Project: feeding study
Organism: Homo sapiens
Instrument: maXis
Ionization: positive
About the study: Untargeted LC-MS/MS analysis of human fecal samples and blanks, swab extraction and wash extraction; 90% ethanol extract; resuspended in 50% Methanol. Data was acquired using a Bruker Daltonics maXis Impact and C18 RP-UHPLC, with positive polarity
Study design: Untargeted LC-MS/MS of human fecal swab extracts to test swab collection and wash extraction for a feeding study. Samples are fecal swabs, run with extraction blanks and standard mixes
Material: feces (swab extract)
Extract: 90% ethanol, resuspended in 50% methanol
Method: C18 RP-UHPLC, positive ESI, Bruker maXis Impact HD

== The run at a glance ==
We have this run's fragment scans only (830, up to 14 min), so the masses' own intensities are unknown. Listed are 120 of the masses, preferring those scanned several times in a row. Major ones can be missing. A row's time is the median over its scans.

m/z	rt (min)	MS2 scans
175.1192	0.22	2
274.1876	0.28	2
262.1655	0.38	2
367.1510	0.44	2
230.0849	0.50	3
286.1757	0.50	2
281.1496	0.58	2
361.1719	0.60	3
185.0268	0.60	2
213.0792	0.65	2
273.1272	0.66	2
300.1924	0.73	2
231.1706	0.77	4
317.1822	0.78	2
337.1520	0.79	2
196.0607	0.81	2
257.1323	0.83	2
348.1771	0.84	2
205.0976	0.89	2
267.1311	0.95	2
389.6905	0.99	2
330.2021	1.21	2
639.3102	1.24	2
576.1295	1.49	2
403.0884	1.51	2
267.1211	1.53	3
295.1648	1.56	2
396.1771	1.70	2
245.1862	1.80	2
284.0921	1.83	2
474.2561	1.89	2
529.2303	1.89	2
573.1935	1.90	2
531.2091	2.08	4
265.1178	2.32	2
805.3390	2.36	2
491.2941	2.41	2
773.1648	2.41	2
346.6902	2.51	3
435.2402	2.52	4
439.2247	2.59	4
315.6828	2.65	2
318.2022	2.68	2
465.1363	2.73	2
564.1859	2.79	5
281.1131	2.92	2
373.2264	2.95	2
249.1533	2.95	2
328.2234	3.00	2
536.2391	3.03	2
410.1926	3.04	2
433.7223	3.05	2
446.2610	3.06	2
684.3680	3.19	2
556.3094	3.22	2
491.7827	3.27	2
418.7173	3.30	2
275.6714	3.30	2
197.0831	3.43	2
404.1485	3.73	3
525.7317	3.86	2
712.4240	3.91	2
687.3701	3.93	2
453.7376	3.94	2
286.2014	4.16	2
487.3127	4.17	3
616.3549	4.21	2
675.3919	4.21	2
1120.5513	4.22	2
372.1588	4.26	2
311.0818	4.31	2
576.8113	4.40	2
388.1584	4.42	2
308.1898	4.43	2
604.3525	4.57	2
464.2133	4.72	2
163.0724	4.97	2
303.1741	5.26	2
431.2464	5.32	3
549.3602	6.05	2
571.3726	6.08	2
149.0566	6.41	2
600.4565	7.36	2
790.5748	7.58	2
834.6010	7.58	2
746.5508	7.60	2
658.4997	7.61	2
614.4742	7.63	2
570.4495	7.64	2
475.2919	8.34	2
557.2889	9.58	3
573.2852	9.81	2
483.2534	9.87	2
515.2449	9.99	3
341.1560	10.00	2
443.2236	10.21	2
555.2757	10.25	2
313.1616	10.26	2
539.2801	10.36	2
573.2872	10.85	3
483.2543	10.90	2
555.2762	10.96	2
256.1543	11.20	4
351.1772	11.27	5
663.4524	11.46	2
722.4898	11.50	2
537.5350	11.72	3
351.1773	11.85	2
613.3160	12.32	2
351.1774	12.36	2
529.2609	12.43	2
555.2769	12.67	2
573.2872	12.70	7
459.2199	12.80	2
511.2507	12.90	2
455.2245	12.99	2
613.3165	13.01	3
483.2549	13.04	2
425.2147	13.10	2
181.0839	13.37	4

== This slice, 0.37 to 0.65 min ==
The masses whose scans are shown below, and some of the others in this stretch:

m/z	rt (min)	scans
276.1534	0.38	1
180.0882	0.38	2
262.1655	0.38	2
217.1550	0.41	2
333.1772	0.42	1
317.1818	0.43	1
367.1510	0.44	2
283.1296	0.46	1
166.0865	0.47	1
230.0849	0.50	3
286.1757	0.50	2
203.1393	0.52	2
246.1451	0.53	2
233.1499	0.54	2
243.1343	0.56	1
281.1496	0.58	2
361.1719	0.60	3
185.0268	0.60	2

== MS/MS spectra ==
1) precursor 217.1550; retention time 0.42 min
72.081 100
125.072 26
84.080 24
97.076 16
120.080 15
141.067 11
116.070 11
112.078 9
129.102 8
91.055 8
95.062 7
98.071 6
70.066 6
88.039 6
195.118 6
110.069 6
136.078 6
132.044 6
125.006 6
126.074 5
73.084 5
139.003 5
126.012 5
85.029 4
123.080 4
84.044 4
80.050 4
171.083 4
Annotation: Likely formula C10H20N2O3 ([M+H]+, ion C10H21N2O3+). (p = 0.81). Likely class: Carboxylic acids and derivatives.
Possible structures for C10H20N2O3 [M+H]+ (probability): Valylvaline, CC(C)C(N)C(=O)NC(C(=O)O)C(C)C: 10% | 2-(2-aminopentanoylamino)-3-methylbutanoic acid, CCCC(N)C(=O)NC(C(=O)O)C(C)C: 4% | not listed: 86%
Assigned peaks: 72.081: C4H10N+ | 84.044: C4H6NO+ | 84.080: C5H10N+ | 85.029: C4H5O2+ | 88.039: C3H6NO2+ | 91.055: C7H7+ | 97.076: C5H9N2+ | 116.070: C5H10NO2+ | 120.080: C8H10N+ | 129.102: C6H13N2O+

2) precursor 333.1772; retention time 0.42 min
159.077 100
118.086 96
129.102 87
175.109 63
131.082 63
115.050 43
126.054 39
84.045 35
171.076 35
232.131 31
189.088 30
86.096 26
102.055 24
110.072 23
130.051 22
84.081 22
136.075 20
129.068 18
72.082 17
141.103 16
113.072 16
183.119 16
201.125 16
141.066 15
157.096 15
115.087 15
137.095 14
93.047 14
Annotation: Tentative composition C13H25N4O6+. (p = 0.55).
Assigned peaks: 84.045: C4H6NO+ | 84.081: C5H10N+ | 86.096: C5H12N+ | 102.055: C4H8NO2+ | 115.050: C4H7N2O2+ | 115.087: C5H11N2O+ | 118.086: C5H12NO2+ | 126.054: C6H8NO2+ | 129.102: C6H13N2O+ | 130.051: C5H8NO3+ | 131.082: C5H11N2O2+ | 136.075: C8H10NO+ | 141.066: C6H9N2O2+ | 141.103: C7H13N2O+ | 157.096: C7H13N2O2+ | 159.077: C6H11N2O3+ | 171.076: C7H11N2O3+ | 175.109: C7H15N2O3+ | 189.088: C7H13N2O4+ | 201.125: C12H15N3+•

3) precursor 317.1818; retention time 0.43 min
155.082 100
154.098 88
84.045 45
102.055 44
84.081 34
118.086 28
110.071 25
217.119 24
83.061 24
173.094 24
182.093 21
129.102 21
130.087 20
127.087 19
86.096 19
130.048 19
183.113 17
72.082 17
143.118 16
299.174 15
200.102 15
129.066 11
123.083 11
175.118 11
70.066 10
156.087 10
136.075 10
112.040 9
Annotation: Tentatively Gln-Ala-Val, CC(NC(=O)C(N)CCC(N)=O)C(=O)NC(C(=O)O)C(C)C or a related isomer (C13H24N4O5, [M+H]+). (p = 0.53).
Assigned peaks: 70.066: C4H8N+ | 72.082: C4H10N+ | 83.061: C4H7N2+ | 84.045: C4H6NO+ | 84.081: C5H10N+ | 86.096: C5H12N+ | 102.055: C4H8NO2+ | 110.071: C5H8N3+ | 112.040: C5H6NO2+ | 118.086: C5H12NO2+ | 127.087: C6H11N2O+ | 129.066: C5H9N2O2+ | 129.102: C6H13N2O+ | 130.087: C6H12NO2+ | 136.075: C8H10NO+ | 143.118: C7H15N2O+ | 154.098: C7H12N3O+ | 155.082: C7H11N2O2+ | 173.094: C10H11N3+• | 182.093: C8H12N3O2+ | 183.113: C9H15N2O2+ | 200.102: C8H14N3O3+ | 217.119: C9H17N2O4+

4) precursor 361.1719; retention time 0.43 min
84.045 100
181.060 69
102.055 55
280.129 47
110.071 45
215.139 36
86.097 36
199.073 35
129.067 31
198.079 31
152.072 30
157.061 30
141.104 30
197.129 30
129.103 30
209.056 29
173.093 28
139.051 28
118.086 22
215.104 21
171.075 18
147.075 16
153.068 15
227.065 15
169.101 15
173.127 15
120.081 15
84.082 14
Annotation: Tentatively Asn-Asp-Leu, CC(C)CC(NC(=O)C(CC(=O)O)NC(=O)C(N)CC(N)=O)C(=O)O or a related isomer (C14H24N4O7, [M+H]+). A better scan would help confirm this. (p = 0.51).
Possible structures for C14H24N4O7 [M+H]+ (probability): Asn-Asp-Leu, CC(C)CC(NC(=O)C(CC(=O)O)NC(=O)C(N)CC(N)=O)C(=O)O: 31% | not listed: 69%
Assigned peaks: 84.045: C4H6NO+ | 86.097: C5H12N+ | 102.055: C4H8NO2+ | 110.071: C5H8N3+ | 118.086: C5H12NO2+ | 120.081: C8H10N+ | 129.067: C5H9N2O2+ | 129.103: C6H13N2O+ | 139.051: C6H7N2O2+ | 152.072: C8H10NO2+ | 157.061: C6H9N2O3+ | 173.093: C7H13N2O3+ | 173.127: C8H17N2O2+ | 181.060: C8H9N2O3+ | 197.129: C10H17N2O2+ | 198.079: C12H10N2O+• | 199.073: C11H9N3O+• | 215.104: C9H15N2O4+ | 215.139: C10H19N2O3+ | 227.065: C9H11N2O5+ | 280.129: C13H18N3O4+

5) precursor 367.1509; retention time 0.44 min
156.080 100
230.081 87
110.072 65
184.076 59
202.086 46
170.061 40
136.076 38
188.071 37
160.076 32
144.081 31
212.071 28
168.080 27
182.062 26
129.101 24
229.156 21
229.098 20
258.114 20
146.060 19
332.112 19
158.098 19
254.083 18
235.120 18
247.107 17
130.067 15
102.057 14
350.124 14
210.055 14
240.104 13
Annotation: The ion at 184.076 would be the monomer if this is a proton-bound dimer. Precursor loses NH3 to 350.124, H2O + NH3 to 332.112. Candidate ion formulas, none certain: C17H23N2O7+, score 0.78. If C17H23N2O7+: fragments: 350.124 C17H20NO7+, 332.112 C17H18NO6+, 258.114 C15H16NO3+, 254.083 C15H12NO3+, 247.107 C13H15N2O3+, 230.081 C13H12NO3+, 229.098 C13H13N2O2+, 202.086 C12H12NO2+, 188.071 C11H10NO2+, 184.076 C12H10NO+, 170.061 C11H8NO+, 168.080 C12H10N+, 160.076 C10H10NO+, 156.080 C11H10N+, 146.060 C9H8NO+, 144.081 C10H10N+, 136.076 C8H10NO+, 129.101 C6H13N2O+. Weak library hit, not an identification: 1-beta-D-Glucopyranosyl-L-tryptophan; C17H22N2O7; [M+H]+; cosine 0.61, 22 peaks.

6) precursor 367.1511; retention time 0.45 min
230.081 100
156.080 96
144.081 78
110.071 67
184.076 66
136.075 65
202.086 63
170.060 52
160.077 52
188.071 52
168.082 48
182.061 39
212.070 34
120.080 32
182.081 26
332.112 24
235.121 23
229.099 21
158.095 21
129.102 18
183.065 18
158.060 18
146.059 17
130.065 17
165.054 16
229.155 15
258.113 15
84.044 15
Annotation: Fragments with one fitting formula: 144.081 C10H10N+, 130.065 C9H8N+, 120.080 C8H10N+, 84.044 C4H6NO+. Formula: undetermined. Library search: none.

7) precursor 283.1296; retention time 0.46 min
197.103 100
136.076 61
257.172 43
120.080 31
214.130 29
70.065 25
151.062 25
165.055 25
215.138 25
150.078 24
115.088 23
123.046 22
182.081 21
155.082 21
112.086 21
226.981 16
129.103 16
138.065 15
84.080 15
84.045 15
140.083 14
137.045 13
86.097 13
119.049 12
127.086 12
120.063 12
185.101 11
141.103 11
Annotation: Fragments with one fitting formula: 141.103 C7H13N2O+, 136.076 C8H10NO+, 129.103 C6H13N2O+, 120.080 C8H10N+, 115.088 C5H11N2O+, 112.086 C5H10N3+, 86.097 C5H12N+, 84.080 C5H10N+, 84.045 C4H6NO+, 70.065 C4H8N+. Formula: undetermined. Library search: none.

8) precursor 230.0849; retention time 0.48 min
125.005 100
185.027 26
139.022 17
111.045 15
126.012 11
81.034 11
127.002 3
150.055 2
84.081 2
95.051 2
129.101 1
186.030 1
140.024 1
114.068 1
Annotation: Composition C10H16NO3S+; not identified further. (p = 0.91).
Assigned peaks: 81.034: C5H5O+ | 111.045: C6H7O2+ | 125.005: C6H5OS+ | 139.022: C7H7OS+ | 185.027: C8H9O3S+

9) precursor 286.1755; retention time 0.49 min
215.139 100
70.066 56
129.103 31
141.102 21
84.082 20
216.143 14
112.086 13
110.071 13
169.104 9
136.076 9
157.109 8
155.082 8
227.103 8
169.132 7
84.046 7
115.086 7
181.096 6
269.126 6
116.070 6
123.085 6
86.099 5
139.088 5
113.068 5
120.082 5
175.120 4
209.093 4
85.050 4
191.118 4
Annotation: Likely formula C13H23N3O4 ([M+H]+, ion C13H24N3O4+). (p = 0.94).
Possible structures for C13H23N3O4 [M+H]+ (probability): Ala-Pro-Val, CC(N)C(=O)N1CCCC1C(=O)NC(C(=O)O)C(C)C: 27% | not listed: 73%
Assigned peaks: 70.066: C4H8N+ | 110.071: C5H8N3+ | 112.086: C5H10N3+ | 115.086: C5H11N2O+ | 116.070: C5H10NO2+ | 120.082: C8H10N+ | 129.103: C6H13N2O+ | 136.076: C8H10NO+ | 139.088: C7H11N2O+ | 141.102: C7H13N2O+ | 155.082: C7H11N2O2+ | 191.118: C11H15N2O+ | 209.093: C10H13N2O3+ | 215.139: C10H19N2O3+ | 227.103: C10H15N2O4+

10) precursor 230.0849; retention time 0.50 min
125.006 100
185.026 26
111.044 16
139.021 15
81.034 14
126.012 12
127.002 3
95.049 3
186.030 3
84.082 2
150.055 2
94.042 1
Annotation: Composition C10H16NO3S+; not identified further. (p = 0.91).
Assigned peaks: 81.034: C5H5O+ | 111.044: C6H7O2+ | 125.006: C6H5OS+ | 139.021: C7H7OS+ | 185.026: C8H9O3S+

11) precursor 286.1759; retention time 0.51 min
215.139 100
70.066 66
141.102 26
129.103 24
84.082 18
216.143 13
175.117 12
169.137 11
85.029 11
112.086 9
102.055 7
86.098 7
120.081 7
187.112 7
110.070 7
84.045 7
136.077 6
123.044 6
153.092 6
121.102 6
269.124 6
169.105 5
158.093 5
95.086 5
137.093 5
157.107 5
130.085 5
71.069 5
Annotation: Likely formula C13H23N3O4 ([M+H]+, ion C13H24N3O4+). (p = 0.94).
Possible structures for C13H23N3O4 [M+H]+ (probability): Ala-Pro-Val, CC(N)C(=O)N1CCCC1C(=O)NC(C(=O)O)C(C)C: 27% | not listed: 73%
Assigned peaks: 70.066: C4H8N+ | 84.045: C4H6NO+ | 84.082: C5H10N+ | 85.029: C4H5O2+ | 95.086: C7H11+ | 102.055: C4H8NO2+ | 112.086: C5H10N3+ | 120.081: C8H10N+ | 121.102: C9H13+ | 123.044: C7H7O2+ | 129.103: C6H13N2O+ | 130.085: C6H12NO2+ | 137.093: C4H13N2O3+ | 141.102: C7H13N2O+ | 153.092: C9H13O2+ | 215.139: C10H19N2O3+

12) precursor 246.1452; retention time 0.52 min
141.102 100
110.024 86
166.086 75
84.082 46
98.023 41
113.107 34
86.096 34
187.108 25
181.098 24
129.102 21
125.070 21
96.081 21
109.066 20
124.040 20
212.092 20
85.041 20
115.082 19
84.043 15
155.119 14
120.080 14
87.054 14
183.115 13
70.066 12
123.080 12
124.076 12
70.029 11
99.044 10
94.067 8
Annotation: Tentatively Asn-Leu, CC(C)CC(NC(=O)C(N)CC(N)=O)C(=O)O or a related isomer (C10H19N3O4, [M+H]+). (p = 0.60). Likely class: Carboxylic acids and derivatives.
Assigned peaks: 70.029: C3H4NO+ | 85.041: C3H5N2O+ | 86.096: C5H12N+ | 87.054: C3H7N2O+ | 96.081: C6H10N+ | 98.023: C4H4NO2+ | 99.044: C5H7O2+ | 110.024: C5H4NO2+ | 113.107: C6H13N2+ | 120.080: C8H10N+ | 124.040: C6H6NO2+ | 124.076: C7H10NO+ | 129.102: C6H13N2O+ | 141.102: C7H13N2O+ | 155.119: C8H15N2O+ | 166.086: C9H12NO2+ | 181.098: C9H13N2O2+ | 187.108: C8H15N2O3+

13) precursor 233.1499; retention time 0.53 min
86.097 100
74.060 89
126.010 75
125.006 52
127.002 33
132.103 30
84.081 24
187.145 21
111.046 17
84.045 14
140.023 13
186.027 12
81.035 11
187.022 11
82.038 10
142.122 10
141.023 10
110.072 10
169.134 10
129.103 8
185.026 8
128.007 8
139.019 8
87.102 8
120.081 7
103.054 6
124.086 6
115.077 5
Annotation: Likely formula C10H20N2O4 ([M+H]+, ion C10H21N2O4+). (p = 0.99). Likely class: Carboxylic acids and derivatives.
Possible structures for C10H20N2O4 [M+H]+ (probability): Threonylleucine, CC(C)CC(NC(=O)C(N)C(C)O)C(=O)O: 7% | Thr-Ile, CCC(C)C(NC(=O)C(N)C(C)O)C(=O)O: 6% | not listed: 87%
Assigned peaks: 74.060: C3H8NO+ | 84.045: C4H6NO+ | 84.081: C5H10N+ | 86.097: C5H12N+ | 103.054: C8H7+ | 120.081: C8H10N+ | 127.002: C5H3O4+ | 129.103: C6H13N2O+ | 132.103: C6H14NO2+ | 142.122: C8H16NO+ | 169.134: C9H17N2O+ | 187.145: C9H19N2O2+

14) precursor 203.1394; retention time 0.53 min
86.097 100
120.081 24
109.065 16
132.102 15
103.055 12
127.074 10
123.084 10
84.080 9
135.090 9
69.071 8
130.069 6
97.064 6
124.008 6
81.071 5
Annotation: Likely formula C9H18N2O3 ([M+H]+, ion C9H19N2O3+). (p = 0.79). Likely class: Carboxylic acids and derivatives. A better scan would help confirm this.
Assigned peaks: 81.071: C6H9+ | 84.080: C5H10N+ | 86.097: C5H12N+ | 97.064: C6H9O+ | 103.055: C8H7+ | 109.065: C7H9O+ | 120.081: C8H10N+ | 132.102: C6H14NO2+

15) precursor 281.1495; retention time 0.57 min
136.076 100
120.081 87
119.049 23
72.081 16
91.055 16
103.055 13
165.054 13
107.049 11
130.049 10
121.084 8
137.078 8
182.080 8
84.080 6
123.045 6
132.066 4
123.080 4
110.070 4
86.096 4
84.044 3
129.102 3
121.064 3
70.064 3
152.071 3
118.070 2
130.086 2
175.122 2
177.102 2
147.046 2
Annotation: Likely formula C14H20N2O4 ([M+H]+, ion C14H21N2O4+). (p = 0.92). Likely class: Carboxylic acids and derivatives.
Possible structures for C14H20N2O4 [M+H]+ (probability): Val-Tyr, CC(C)C(N)C(=O)NC(Cc1ccc(O)cc1)C(=O)O: 13% | 2-(5-aminopentanoylamino)-3-(4-hydroxyphenyl)propanoic acid, NCCCCC(=O)NC(Cc1ccc(O)cc1)C(=O)O: 9% | Tyrosyl-Valine, CC(C)C(NC(=O)C(N)Cc1ccc(O)cc1)C(=O)O: 6% | not listed: 72%
Assigned peaks: 72.081: C4H10N+ | 84.080: C5H10N+ | 91.055: C7H7+ | 103.055: C8H7+ | 107.049: C7H7O+ | 119.049: C8H7O+ | 120.081: C8H10N+ | 130.049: C5H8NO3+ | 132.066: C5H10NO3+ | 136.076: C8H10NO+ | 165.054: C9H9O3+ | 182.080: C9H12NO3+

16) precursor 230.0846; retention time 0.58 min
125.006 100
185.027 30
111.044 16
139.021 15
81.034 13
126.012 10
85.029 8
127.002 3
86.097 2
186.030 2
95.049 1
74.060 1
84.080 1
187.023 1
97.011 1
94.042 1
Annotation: Composition C10H16NO3S+; not identified further. (p = 0.91).
Assigned peaks: 81.034: C5H5O+ | 85.029: C4H5O2+ | 111.044: C6H7O2+ | 125.006: C6H5OS+ | 139.021: C7H7OS+ | 185.027: C8H9O3S+

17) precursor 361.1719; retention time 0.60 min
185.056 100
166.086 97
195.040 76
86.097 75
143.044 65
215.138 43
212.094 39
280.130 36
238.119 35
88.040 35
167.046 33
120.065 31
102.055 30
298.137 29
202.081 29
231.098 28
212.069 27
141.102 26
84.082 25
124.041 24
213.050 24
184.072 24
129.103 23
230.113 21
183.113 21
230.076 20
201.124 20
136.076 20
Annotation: Tentatively Asn-Asp-Leu, CC(C)CC(NC(=O)C(CC(=O)O)NC(=O)C(N)CC(N)=O)C(=O)O or a related isomer (C14H24N4O7, [M+H]+). (p = 0.52). Likely class: Polypeptides.
Possible structures for C14H24N4O7 [M+H]+ (probability): Asn-Asp-Leu, CC(C)CC(NC(=O)C(CC(=O)O)NC(=O)C(N)CC(N)=O)C(=O)O: 39% | Asn-Asp-Ile, CCC(C)C(NC(=O)C(CC(=O)O)NC(=O)C(N)CC(N)=O)C(=O)O: 3% | not listed: 58%
Assigned peaks: 86.097: C5H12N+ | 88.040: C3H6NO2+ | 102.055: C4H8NO2+ | 120.065: C4H10NO3+ | 129.103: C6H13N2O+ | 136.076: C8H10NO+ | 141.102: C7H13N2O+ | 143.044: C5H7N2O3+ | 166.086: C9H12NO2+ | 167.046: C7H7N2O3+ | 183.113: C9H15N2O2+ | 184.072: C7H10N3O3+ | 185.056: C7H9N2O4+ | 195.040: C8H7N2O4+ | 201.124: C9H17N2O3+ | 202.081: C7H12N3O4+ | 212.094: C13H12N2O+• | 213.050: C8H9N2O5+ | 215.138: C10H19N2O3+ | 230.076: C8H12N3O5+ | 230.113: C9H16N3O4+ | 231.098: C9H15N2O5+ | 238.119: C11H16N3O3+ | 280.130: C13H18N3O4+

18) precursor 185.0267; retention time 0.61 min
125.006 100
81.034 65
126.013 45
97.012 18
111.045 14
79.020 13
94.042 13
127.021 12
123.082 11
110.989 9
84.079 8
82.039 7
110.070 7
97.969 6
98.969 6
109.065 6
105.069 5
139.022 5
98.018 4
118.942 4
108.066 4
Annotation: Tentative composition C8H9O3S+. Possibly formed in the source. (p = 0.86).
Assigned peaks: 81.034: C5H5O+ | 94.042: C6H6O+• | 105.069: C8H9+ | 109.065: C7H9O+ | 110.989: C5H3OS+ | 111.045: C6H7O2+ | 125.006: C6H5OS+ | 126.013: C6H6OS+• | 127.021: C6H7OS+ | 139.022: C7H7OS+

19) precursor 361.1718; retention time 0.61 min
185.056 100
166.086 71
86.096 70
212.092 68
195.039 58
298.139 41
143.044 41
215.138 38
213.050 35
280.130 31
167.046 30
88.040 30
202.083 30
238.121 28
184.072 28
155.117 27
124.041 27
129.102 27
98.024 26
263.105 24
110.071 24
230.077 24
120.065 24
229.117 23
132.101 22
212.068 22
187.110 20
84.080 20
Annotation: Tentative composition C14H25N4O7+. (p = 0.53).
Possible structures for C14H24N4O7 [M+H]+ (probability): Asp-Asn-Ile, CCC(C)C(NC(=O)C(CC(N)=O)NC(=O)C(N)CC(=O)O)C(=O)O: 7% | Asp-Asn-Leu, CC(C)CC(NC(=O)C(CC(N)=O)NC(=O)C(N)CC(=O)O)C(=O)O: 5% | Leu-Asn-Asp, CC(C)CC(N)C(=O)NC(CC(N)=O)C(=O)NC(CC(=O)O)C(=O)O: 4% | not listed: 84%
Assigned peaks: 84.080: C5H10N+ | 86.096: C5H12N+ | 88.040: C3H6NO2+ | 98.024: C4H4NO2+ | 110.071: C5H8N3+ | 120.065: C4H10NO3+ | 129.102: C6H13N2O+ | 166.086: C9H12NO2+ | 167.046: C7H7N2O3+ | 185.056: C7H9N2O4+ | 187.110: C11H13N3+• | 202.083: C7H12N3O4+ | 212.092: C10H14NO4+ | 213.050: C8H9N2O5+ | 215.138: C10H19N2O3+ | 229.117: C10H17N2O4+ | 230.077: C8H12N3O5+ | 280.130: C13H18N3O4+ | 298.139: C13H20N3O5+

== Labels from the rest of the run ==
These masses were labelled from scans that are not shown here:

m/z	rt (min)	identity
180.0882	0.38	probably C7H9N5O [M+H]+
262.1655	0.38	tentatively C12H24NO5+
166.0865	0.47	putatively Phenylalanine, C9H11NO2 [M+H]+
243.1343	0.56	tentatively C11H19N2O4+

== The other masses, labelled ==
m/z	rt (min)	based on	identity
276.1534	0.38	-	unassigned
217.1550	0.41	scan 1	probably C10H20N2O3 [M+H]+
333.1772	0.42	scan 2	tentatively C13H25N4O6+
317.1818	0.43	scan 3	tentatively Gln-Ala-Val or an isomer, C13H24N4O5 [M+H]+
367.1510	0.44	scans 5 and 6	unassigned
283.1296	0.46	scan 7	unassigned
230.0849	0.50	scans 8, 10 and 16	C10H16NO3S+
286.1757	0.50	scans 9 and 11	probably C13H23N3O4 [M+H]+
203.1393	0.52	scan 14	probably C9H18N2O3 [M+H]+
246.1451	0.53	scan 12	tentatively Asn-Leu or an isomer, C10H19N3O4 [M+H]+
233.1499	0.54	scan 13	probably C10H20N2O4 [M+H]+
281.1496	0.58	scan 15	probably C14H20N2O4 [M+H]+
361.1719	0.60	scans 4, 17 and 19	tentatively Asn-Asp-Leu or an isomer, C14H24N4O7 [M+H]+
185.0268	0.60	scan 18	tentatively C8H9O3S+